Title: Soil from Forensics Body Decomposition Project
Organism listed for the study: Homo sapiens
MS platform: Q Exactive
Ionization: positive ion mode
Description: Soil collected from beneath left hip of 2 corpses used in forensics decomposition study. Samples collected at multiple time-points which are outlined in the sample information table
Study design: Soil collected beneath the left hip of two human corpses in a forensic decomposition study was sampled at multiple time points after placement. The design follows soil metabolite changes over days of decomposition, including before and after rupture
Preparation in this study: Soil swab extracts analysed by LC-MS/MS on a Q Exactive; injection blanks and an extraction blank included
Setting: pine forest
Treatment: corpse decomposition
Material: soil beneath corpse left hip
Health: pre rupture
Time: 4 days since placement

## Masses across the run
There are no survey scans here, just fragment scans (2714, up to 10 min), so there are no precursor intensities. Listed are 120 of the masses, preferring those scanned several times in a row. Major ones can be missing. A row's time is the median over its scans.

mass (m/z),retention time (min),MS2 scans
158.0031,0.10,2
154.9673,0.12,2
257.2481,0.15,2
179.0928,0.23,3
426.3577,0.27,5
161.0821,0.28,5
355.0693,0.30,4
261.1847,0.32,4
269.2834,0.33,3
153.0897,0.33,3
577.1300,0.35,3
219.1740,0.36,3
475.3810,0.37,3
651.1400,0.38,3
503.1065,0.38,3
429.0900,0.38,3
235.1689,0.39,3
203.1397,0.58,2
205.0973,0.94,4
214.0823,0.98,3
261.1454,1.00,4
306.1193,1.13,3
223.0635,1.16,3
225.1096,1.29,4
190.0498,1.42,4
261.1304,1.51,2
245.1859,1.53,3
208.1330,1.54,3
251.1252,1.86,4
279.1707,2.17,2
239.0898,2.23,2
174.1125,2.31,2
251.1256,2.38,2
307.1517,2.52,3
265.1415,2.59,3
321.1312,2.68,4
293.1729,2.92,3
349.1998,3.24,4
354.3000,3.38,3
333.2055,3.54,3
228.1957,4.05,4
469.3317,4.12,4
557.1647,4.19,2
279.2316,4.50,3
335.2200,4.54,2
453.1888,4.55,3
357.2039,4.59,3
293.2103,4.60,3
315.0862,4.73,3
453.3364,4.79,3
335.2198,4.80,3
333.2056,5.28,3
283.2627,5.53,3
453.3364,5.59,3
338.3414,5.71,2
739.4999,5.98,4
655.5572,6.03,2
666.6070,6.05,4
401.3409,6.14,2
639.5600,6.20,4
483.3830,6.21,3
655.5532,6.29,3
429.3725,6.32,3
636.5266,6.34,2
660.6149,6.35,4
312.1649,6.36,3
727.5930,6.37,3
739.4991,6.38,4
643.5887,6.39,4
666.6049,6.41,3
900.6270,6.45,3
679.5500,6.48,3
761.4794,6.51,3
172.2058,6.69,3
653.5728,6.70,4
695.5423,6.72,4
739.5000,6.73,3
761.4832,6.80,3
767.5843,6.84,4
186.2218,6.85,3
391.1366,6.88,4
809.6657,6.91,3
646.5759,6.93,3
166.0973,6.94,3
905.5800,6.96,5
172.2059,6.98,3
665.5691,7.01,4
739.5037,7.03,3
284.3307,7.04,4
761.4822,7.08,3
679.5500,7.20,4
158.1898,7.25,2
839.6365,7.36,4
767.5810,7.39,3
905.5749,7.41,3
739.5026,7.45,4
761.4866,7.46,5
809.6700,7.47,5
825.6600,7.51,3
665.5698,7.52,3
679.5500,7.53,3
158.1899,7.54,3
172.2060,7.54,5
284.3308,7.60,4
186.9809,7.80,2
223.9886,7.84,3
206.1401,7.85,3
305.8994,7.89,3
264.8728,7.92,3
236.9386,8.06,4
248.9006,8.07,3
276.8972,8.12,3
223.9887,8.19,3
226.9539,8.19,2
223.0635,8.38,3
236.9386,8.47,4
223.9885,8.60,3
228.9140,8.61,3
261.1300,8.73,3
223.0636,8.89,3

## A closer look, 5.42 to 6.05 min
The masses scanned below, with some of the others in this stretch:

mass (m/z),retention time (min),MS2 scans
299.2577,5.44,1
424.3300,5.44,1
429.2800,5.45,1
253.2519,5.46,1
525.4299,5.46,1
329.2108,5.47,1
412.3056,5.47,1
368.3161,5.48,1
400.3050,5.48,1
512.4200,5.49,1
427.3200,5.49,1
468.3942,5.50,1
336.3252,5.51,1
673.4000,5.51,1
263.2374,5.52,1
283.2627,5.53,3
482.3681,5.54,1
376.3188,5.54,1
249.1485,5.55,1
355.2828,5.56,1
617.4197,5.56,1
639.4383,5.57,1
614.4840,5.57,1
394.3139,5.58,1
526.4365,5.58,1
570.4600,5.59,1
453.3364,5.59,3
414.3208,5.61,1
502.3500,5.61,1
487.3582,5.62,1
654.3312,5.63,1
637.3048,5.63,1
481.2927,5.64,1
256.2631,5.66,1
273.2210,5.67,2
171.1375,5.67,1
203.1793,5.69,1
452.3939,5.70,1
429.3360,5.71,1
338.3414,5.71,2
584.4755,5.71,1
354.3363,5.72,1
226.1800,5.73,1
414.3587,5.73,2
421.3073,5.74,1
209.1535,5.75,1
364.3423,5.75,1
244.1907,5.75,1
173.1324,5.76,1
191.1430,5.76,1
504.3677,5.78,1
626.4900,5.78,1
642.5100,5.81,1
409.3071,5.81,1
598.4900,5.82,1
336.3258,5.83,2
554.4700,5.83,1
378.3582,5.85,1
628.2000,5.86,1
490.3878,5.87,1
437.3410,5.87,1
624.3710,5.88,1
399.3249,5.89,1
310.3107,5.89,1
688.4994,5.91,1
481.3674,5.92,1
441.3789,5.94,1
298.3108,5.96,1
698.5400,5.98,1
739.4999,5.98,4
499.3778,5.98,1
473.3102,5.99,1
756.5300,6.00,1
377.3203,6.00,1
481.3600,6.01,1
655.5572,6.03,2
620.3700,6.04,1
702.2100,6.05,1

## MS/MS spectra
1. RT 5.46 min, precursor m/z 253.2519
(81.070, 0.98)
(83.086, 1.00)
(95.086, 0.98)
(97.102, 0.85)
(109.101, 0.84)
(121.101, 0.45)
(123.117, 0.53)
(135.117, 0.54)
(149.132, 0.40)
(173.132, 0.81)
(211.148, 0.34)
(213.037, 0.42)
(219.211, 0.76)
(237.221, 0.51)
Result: The ion is C17H33O+. A better scan would help confirm this. (p = 0.96)

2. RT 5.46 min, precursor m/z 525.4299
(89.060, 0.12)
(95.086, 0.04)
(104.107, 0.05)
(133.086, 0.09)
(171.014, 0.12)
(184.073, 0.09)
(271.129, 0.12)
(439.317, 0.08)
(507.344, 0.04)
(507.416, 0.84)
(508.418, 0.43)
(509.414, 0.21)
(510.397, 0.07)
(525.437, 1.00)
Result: Low-mass fragments fit 133.086 C6H13O3+, 104.107 C5H14NO+, 89.060 C4H9O2+.

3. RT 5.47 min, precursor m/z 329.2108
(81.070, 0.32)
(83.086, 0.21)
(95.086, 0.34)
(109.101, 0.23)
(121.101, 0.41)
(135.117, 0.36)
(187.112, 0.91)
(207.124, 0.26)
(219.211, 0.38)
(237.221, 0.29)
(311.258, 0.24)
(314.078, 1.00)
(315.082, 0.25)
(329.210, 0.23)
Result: Assigned product ions: 187.112 C13H15O+, 135.117 C10H15+, 95.086 C7H11+, 81.070 C6H9+. Ion formula probably C21H29O3+. (p = 0.80)

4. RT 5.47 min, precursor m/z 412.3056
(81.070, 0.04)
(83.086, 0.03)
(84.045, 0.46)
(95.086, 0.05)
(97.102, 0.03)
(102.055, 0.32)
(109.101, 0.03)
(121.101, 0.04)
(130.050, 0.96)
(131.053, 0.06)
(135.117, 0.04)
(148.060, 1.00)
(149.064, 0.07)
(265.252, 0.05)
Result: Fragment formulas: 148.060 C5H10NO4+, 130.050 C5H8NO3+, 84.045 C4H6NO+. Tentatively the lipid FA 18:1 amide of glutamic acid (C23H41NO5, [M+H]+). (p = 0.52)

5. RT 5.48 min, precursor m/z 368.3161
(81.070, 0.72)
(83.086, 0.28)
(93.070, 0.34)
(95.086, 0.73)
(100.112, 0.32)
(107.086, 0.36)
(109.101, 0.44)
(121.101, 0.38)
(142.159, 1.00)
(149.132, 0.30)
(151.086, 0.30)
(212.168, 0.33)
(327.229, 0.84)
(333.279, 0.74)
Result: Assigned product ions: 333.279 C22H37O2+, 109.101 C8H13+, 95.086 C7H11+, 81.070 C6H9+. The ion is C22H42NO3+. (p = 0.97)

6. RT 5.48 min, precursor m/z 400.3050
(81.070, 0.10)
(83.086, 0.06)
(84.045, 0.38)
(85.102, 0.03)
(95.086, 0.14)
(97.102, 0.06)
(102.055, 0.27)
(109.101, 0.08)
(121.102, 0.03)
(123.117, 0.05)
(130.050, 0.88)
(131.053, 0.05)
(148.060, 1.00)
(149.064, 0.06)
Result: C22H41NO5, [M+H]+, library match (level 2). SMILES CCCCCCCCCCCCCCCCC(=O)NC(CCC(=O)O)C(=O)O Chain isomers are possible.

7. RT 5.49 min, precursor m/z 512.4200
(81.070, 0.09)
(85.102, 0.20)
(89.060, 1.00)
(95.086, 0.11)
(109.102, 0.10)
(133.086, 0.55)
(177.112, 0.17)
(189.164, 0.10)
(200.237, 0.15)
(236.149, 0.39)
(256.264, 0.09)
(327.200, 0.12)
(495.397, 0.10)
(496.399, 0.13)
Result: Low-mass fragments fit 133.086 C6H13O3+, 109.102 C8H13+, 95.086 C7H11+, 89.060 C4H9O2+, 85.102 C6H13+. Commonly read as 133.086 (polyethylene glycol unit), 89.060 (polyethylene glycol unit), though other structures fit.

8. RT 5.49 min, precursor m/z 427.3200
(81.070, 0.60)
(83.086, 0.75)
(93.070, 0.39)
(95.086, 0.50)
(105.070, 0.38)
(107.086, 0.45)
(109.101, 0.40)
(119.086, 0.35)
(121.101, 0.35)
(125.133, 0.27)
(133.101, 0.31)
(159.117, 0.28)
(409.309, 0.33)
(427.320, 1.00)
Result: Fragments: 109.101 C8H13+, 107.086 C8H11+, 95.086 C7H11+, 93.070 C7H9+, 83.086 C6H11+, 81.070 C6H9+. The ion is C28H43O3+. (p = 1.00) Class: Steroids and steroid derivatives.

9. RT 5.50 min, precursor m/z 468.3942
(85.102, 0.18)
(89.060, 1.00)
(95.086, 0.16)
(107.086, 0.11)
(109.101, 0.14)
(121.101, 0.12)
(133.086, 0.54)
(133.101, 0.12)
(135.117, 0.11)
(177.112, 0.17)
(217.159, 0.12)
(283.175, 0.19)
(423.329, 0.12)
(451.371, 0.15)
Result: Low-mass fragments fit 133.086 C6H13O3+, 109.101 C8H13+, 95.086 C7H11+, 89.060 C4H9O2+, 85.102 C6H13+. Commonly read as 133.086 (polyethylene glycol unit), 89.060 (polyethylene glycol unit), though other structures fit.

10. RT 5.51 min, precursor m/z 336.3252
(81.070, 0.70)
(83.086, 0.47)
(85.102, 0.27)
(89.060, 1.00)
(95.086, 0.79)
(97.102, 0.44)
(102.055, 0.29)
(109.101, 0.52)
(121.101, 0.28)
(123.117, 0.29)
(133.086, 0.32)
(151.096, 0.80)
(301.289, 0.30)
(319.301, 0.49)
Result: Mass differences fit H2O + NH3 to 301.289. Assigned ions: 319.301 C22H39O+, 109.101 C8H13+, 97.102 C7H13+, 95.086 C7H11+, 83.086 C6H11+, 81.070 C6H9+. Ion formula probably C22H42NO+. (p = 0.87)

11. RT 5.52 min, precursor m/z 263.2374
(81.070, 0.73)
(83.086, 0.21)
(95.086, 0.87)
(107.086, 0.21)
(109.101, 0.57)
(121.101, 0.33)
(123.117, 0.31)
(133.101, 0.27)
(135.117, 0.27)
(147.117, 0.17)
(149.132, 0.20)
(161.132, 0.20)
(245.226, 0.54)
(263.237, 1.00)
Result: Assigned ions: 245.226 C18H29+, 109.101 C8H13+, 95.086 C7H11+, 81.070 C6H9+. The ion is C18H31O+. (p = 1.00) Class: Fatty Acyls. Possibly formed in the source.

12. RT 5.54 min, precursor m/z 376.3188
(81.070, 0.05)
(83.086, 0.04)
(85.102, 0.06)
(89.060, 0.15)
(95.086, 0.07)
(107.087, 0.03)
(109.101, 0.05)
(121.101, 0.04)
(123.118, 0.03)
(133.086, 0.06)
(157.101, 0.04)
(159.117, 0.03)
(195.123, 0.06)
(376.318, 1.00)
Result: Low-mass fragments fit 109.101 C8H13+, 95.086 C7H11+, 89.060 C4H9O2+, 85.102 C6H13+, 81.070 C6H9+. Commonly read as 89.060 (polyethylene glycol unit), though other structures fit.

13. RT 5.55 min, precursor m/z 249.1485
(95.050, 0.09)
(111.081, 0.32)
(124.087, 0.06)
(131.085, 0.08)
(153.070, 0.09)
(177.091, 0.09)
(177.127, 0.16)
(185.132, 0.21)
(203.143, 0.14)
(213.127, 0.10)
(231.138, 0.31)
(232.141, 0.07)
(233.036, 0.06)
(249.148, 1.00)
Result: Assigned product ions: 231.138 C15H19O2+, 185.132 C14H17+, 177.127 C12H17O+, 111.081 C7H11O+. Likely formula C15H20O3 ([M+H]+, ion C15H21O3+). (p = 0.95). Class: Prenol lipids.
Structure candidates for C15H20O3 [M+H]+, most likely first:
Pterodonoic acid, C=C(C(=O)O)C1CCC2(C)CCC(=O)C(C)=C2C1 0.22
Rupestonic acid, C=C(C(=O)O)C1CCC(C)C2CC(=O)C(C)=C2C1 0.14
2-oxoeremophila-1(10),11(13)-dien-12-oic acid, C=C(C(=O)O)C1CCC2=CC(=O)CC(C)C2(C)C1 0.03
none of these 0.61

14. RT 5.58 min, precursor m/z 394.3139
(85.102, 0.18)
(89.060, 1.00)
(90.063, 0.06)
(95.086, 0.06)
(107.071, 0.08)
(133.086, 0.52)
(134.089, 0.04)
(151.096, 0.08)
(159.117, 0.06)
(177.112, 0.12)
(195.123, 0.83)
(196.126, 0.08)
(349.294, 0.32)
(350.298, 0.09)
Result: Assigned product ions: 349.294 C19H41O5+, 195.123 C8H19O5+, 177.112 C8H17O4+, 133.086 C6H13O3+, 89.060 C4H9O2+, 85.102 C6H13+. Likely formula C20H40O6 ([M+NH4]+, ion C20H44NO6+). (p = 0.90). Class: Carboxylic acids and derivatives.
Structure candidates for C20H40O6 [M+NH4]+, most likely first:
CCCCCCCCCCCOCCOCCOCCOCCOC=O (in silico) 0.11
CCCCCCCCC=COCCOCCOCCOCCOCCO (in silico) 0.03
none of these 0.86

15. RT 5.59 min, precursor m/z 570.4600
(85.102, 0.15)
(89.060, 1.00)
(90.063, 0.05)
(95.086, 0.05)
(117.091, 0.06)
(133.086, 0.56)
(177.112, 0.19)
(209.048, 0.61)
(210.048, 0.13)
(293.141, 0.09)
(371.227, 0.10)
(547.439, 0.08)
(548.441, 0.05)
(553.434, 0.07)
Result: Peaks explained: 553.434 C29H61O9+, 371.227 C16H35O9+, 177.112 C8H17O4+, 133.086 C6H13O3+, 89.060 C4H9O2+, 85.102 C6H13+. Likely formula C29H60O9 ([M+NH4]+, ion C29H64NO9+). (p = 0.93) Class: Organooxygen compounds.

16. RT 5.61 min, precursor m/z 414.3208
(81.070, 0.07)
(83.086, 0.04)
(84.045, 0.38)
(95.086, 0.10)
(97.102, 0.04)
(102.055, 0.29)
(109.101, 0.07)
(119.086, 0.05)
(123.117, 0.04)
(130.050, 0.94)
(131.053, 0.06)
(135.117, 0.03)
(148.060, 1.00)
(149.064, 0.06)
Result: Fragments: 148.060 C5H10NO4+, 130.050 C5H8NO3+. C23H43NO5, seen as [M+H]+. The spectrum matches Glu-C18:0, CCCCCCCCCCCCCCCCCC(=O)NC(CCC(=O)O)C(=O)O (MSI level 2). Chain isomers are possible.

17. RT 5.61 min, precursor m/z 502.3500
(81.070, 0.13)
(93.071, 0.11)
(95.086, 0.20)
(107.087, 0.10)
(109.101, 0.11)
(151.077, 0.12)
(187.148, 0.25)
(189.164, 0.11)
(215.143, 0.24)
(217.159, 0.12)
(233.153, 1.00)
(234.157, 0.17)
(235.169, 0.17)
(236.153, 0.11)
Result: Peaks explained: 233.153 C15H21O2+, 187.148 C14H19+. Likely formula C30H44O5 ([M+NH4]+, ion C30H48NO5+). (p = 0.95) Class: Prenol lipids.

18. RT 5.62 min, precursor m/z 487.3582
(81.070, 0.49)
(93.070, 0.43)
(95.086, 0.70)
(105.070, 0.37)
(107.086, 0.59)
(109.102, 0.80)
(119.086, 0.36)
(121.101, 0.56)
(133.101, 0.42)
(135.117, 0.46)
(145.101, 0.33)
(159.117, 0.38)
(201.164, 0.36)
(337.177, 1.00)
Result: Low-mass fragments fit 135.117 C10H15+, 109.102 C8H13+, 107.086 C8H11+, 95.086 C7H11+, 81.070 C6H9+.

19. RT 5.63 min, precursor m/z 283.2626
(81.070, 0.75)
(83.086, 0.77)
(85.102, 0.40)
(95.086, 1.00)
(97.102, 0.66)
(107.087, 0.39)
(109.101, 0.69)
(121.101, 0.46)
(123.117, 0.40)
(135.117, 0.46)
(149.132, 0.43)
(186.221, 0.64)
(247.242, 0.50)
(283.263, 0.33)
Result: Assigned ions: 95.086 C7H11+, 83.086 C6H11+, 81.070 C6H9+. C18H34O2, [M+H]+: FA 18:1 or an isomer (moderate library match). Class: fatty acid.

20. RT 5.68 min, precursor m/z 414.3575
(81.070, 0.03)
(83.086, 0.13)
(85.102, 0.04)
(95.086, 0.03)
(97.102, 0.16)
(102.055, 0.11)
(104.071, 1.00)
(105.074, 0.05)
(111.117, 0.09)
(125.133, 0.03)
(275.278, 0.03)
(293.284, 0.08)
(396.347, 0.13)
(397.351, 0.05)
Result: Peaks explained: 104.071 C4H10NO2+, 97.102 C7H13+, 83.086 C6H11+. The ion is C24H48NO4+. (p = 1.00) Class: Carboxylic acids and derivatives.

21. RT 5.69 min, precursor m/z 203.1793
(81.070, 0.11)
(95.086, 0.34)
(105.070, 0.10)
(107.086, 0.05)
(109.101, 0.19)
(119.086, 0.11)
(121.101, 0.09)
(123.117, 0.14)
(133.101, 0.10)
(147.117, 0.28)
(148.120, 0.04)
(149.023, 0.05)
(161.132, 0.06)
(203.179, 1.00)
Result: Peaks explained: 147.117 C11H15+, 123.117 C9H15+, 119.086 C9H11+, 109.101 C8H13+, 95.086 C7H11+, 81.070 C6H9+. The ion is C15H23+. (p = 1.00)

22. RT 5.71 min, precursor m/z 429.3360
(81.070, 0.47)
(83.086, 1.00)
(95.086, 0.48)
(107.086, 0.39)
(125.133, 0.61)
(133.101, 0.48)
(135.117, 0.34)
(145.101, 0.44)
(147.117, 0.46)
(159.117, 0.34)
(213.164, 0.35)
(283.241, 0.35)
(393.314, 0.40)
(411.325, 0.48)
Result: Assigned ions: 411.325 C28H43O2+, 133.101 C10H13+, 125.133 C9H17+, 83.086 C6H11+. Level 3: related to the [M+H]+ ion of Ergosterol, CC(C)C(C)C=CC(C)C1CCC2C3=CC=C4CC(O)CCC4(C)C3CCC21C, with +O2 (+31.9898 Da). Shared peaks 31, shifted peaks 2. So [M+H]+ of C28H44O3. Treat the relationship as a lead only.

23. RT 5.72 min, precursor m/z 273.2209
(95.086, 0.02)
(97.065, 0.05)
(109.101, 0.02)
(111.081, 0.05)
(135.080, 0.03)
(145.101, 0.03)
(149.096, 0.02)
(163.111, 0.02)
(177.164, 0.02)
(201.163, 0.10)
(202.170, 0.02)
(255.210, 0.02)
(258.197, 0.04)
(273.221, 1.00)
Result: Fragment formulas: 201.163 C15H21+, 149.096 C10H13O+, 145.101 C11H13+, 135.080 C9H11O+, 111.081 C7H11O+, 97.065 C6H9O+. Likely formula C19H28O ([M+H]+, ion C19H29O+). (p = 0.91)

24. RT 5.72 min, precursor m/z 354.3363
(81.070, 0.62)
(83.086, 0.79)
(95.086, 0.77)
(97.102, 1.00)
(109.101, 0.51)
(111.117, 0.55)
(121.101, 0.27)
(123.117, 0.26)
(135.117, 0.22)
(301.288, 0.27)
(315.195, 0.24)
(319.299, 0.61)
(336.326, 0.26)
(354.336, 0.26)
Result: Fragments: 319.299 C22H39O+, 111.117 C8H15+, 97.102 C7H13+, 95.086 C7H11+, 83.086 C6H11+, 81.070 C6H9+. The ion is C22H44NO2+. (p = 0.96)

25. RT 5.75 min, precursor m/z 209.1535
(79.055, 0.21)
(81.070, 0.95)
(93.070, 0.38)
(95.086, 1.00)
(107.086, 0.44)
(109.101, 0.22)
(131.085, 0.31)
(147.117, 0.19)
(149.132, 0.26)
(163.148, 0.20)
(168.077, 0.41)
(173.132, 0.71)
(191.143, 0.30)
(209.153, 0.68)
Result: The ion is C13H21O2+. (p = 1.00)

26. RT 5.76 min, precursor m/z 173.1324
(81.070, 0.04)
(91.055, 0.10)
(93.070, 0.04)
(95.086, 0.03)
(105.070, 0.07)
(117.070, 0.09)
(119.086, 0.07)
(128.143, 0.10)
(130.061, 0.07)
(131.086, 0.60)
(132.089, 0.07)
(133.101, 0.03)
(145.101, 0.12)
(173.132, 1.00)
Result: Fragments: 145.101 C11H13+, 131.086 C10H11+. The ion is C13H17+. (p = 0.99)

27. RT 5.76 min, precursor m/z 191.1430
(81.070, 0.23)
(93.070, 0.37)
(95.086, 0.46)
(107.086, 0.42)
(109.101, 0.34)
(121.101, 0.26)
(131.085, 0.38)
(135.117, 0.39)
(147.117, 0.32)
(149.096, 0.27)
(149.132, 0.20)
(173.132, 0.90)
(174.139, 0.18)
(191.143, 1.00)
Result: Fragments: 173.132 C13H17+, 107.086 C8H11+, 95.086 C7H11+. The ion is C13H19O+. (p = 1.00)

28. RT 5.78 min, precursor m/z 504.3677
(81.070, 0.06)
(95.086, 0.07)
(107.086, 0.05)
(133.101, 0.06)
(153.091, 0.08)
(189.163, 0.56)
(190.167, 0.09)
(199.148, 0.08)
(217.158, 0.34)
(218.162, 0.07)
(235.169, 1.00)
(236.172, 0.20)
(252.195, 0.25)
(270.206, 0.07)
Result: Assigned product ions: 235.169 C15H23O2+, 189.163 C14H21+. The ion is C30H50NO5+. (p = 1.00) Class: Prenol lipids.

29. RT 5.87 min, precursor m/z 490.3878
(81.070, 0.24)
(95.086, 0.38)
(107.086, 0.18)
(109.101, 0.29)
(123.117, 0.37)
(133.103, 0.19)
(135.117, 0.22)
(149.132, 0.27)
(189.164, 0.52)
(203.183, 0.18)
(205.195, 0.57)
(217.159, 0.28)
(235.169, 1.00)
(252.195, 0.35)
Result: Assigned product ions: 235.169 C15H23O2+, 205.195 C15H25+. Ion formula probably C30H52NO4+. (p = 0.84)

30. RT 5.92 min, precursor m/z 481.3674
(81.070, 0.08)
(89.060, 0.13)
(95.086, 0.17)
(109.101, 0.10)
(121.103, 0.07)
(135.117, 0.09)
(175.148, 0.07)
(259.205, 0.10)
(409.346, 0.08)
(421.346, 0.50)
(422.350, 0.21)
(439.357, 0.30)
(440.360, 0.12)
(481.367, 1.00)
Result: Mass differences fit C2H2O to 439.357, C2H4O2 to 421.346. Fragments: 439.357 C30H47O2+, 421.346 C30H45O+, 259.205 C18H27O+, 95.086 C7H11+. Ion formula probably C32H49O3+. (p = 0.81) Class: Prenol lipids.

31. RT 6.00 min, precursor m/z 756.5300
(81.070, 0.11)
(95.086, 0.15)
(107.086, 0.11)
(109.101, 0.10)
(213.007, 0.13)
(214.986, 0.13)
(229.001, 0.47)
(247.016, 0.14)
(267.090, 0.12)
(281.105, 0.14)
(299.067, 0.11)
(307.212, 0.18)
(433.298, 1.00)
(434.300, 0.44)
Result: Low-mass fragments fit 109.101 C8H13+, 107.086 C8H11+, 95.086 C7H11+, 81.070 C6H9+.

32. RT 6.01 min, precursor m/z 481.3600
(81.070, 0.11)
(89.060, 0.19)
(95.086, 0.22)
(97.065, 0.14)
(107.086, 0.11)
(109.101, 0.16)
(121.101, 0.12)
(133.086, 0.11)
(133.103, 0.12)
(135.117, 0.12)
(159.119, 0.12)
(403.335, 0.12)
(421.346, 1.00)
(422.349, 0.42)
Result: Low-mass fragments fit 135.117 C10H15+, 109.101 C8H13+, 97.065 C6H9O+, 95.086 C7H11+, 89.060 C4H9O2+. Commonly read as 89.060 (polyethylene glycol unit), though other structures fit.

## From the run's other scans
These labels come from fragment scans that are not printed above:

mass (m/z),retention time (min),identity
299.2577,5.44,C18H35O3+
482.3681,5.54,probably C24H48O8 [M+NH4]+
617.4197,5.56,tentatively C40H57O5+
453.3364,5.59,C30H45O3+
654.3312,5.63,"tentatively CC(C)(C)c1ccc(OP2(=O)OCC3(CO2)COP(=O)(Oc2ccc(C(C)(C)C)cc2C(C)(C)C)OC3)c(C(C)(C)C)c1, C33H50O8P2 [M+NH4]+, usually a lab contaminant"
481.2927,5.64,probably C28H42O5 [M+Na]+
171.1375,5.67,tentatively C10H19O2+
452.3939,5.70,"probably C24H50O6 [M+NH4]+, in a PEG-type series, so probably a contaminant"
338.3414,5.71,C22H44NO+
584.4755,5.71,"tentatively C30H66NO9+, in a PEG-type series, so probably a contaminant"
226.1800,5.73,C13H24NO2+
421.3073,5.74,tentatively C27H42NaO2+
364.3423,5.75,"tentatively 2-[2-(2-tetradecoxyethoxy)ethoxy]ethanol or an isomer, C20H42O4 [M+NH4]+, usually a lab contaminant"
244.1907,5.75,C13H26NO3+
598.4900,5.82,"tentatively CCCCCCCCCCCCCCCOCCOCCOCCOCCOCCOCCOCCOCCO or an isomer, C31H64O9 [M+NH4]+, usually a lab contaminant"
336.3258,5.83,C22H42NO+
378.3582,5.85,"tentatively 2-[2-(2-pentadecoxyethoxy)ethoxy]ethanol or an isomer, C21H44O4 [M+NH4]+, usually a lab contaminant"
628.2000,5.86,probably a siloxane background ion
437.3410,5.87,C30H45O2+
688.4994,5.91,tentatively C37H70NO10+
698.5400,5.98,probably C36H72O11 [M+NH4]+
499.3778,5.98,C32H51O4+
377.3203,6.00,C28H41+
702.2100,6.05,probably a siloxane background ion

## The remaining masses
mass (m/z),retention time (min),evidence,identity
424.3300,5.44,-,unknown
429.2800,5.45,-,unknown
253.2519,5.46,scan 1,probably C17H33O+
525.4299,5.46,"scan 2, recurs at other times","unknown (perhaps background, or a peak's tail)"
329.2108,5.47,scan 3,tentatively C21H29O3+
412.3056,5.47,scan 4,"tentatively FA 18:1 amide of glutamic acid, C23H41NO5 [M+H]+"
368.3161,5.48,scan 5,C22H42NO3+
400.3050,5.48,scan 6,"putatively CCCCCCCCCCCCCCCCC(=O)NC(CCC(=O)O)C(=O)O or an isomer, C22H41NO5 [M+H]+"
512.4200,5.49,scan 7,unknown
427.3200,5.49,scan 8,C28H43O3+
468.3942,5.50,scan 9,unknown
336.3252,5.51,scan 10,tentatively C22H42NO+
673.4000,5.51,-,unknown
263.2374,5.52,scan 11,C18H31O+
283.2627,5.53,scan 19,"tentatively FA 18:1 or an isomer, C18H34O2 [M+H]+"
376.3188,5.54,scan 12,unknown
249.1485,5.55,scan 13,probably C15H20O3 [M+H]+
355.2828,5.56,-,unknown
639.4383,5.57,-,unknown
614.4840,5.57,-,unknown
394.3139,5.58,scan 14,probably C20H40O6 [M+NH4]+
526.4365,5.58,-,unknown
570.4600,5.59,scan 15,probably C29H60O9 [M+NH4]+
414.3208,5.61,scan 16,"putatively Glu-C18:0 or an isomer, C23H43NO5 [M+H]+"
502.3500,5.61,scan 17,probably C30H44O5 [M+NH4]+
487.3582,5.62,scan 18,unknown
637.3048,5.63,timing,"probably [M+H]+ of the molecule that gives 654.3312 (C33H50O8P2), usually a lab contaminant"
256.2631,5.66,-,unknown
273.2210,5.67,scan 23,probably C19H28O [M+H]+
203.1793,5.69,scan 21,C15H23+
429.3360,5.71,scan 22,probably C28H44O3 [M+H]+
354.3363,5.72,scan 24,C22H44NO2+
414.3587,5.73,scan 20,C24H48NO4+
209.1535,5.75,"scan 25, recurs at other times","C13H21O2+ (perhaps background, or a peak's tail)"
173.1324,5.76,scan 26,C13H17+
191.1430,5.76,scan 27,C13H19O+
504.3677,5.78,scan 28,C30H50NO5+
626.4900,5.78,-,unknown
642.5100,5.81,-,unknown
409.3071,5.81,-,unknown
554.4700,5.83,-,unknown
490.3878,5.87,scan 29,tentatively C30H52NO4+
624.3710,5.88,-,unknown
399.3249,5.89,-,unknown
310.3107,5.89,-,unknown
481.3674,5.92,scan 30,tentatively C32H49O3+
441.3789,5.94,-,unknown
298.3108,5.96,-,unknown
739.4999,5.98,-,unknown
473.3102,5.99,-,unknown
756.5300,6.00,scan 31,unknown
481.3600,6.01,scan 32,unknown
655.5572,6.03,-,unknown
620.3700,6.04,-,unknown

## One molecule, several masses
- At 5.63 min, 2 masses probably come from one molecule, tentatively CC(C)(C)c1ccc(OP2(=O)OCC3(CO2)COP(=O)(Oc2ccc(C(C)(C)C)cc2C(C)(C)C)OC3)c(C(C)(C)C)c1 (C33H50O8P2), usually a lab contaminant: 654.3312 [M+NH4]+ and 637.3048 [M+H]+.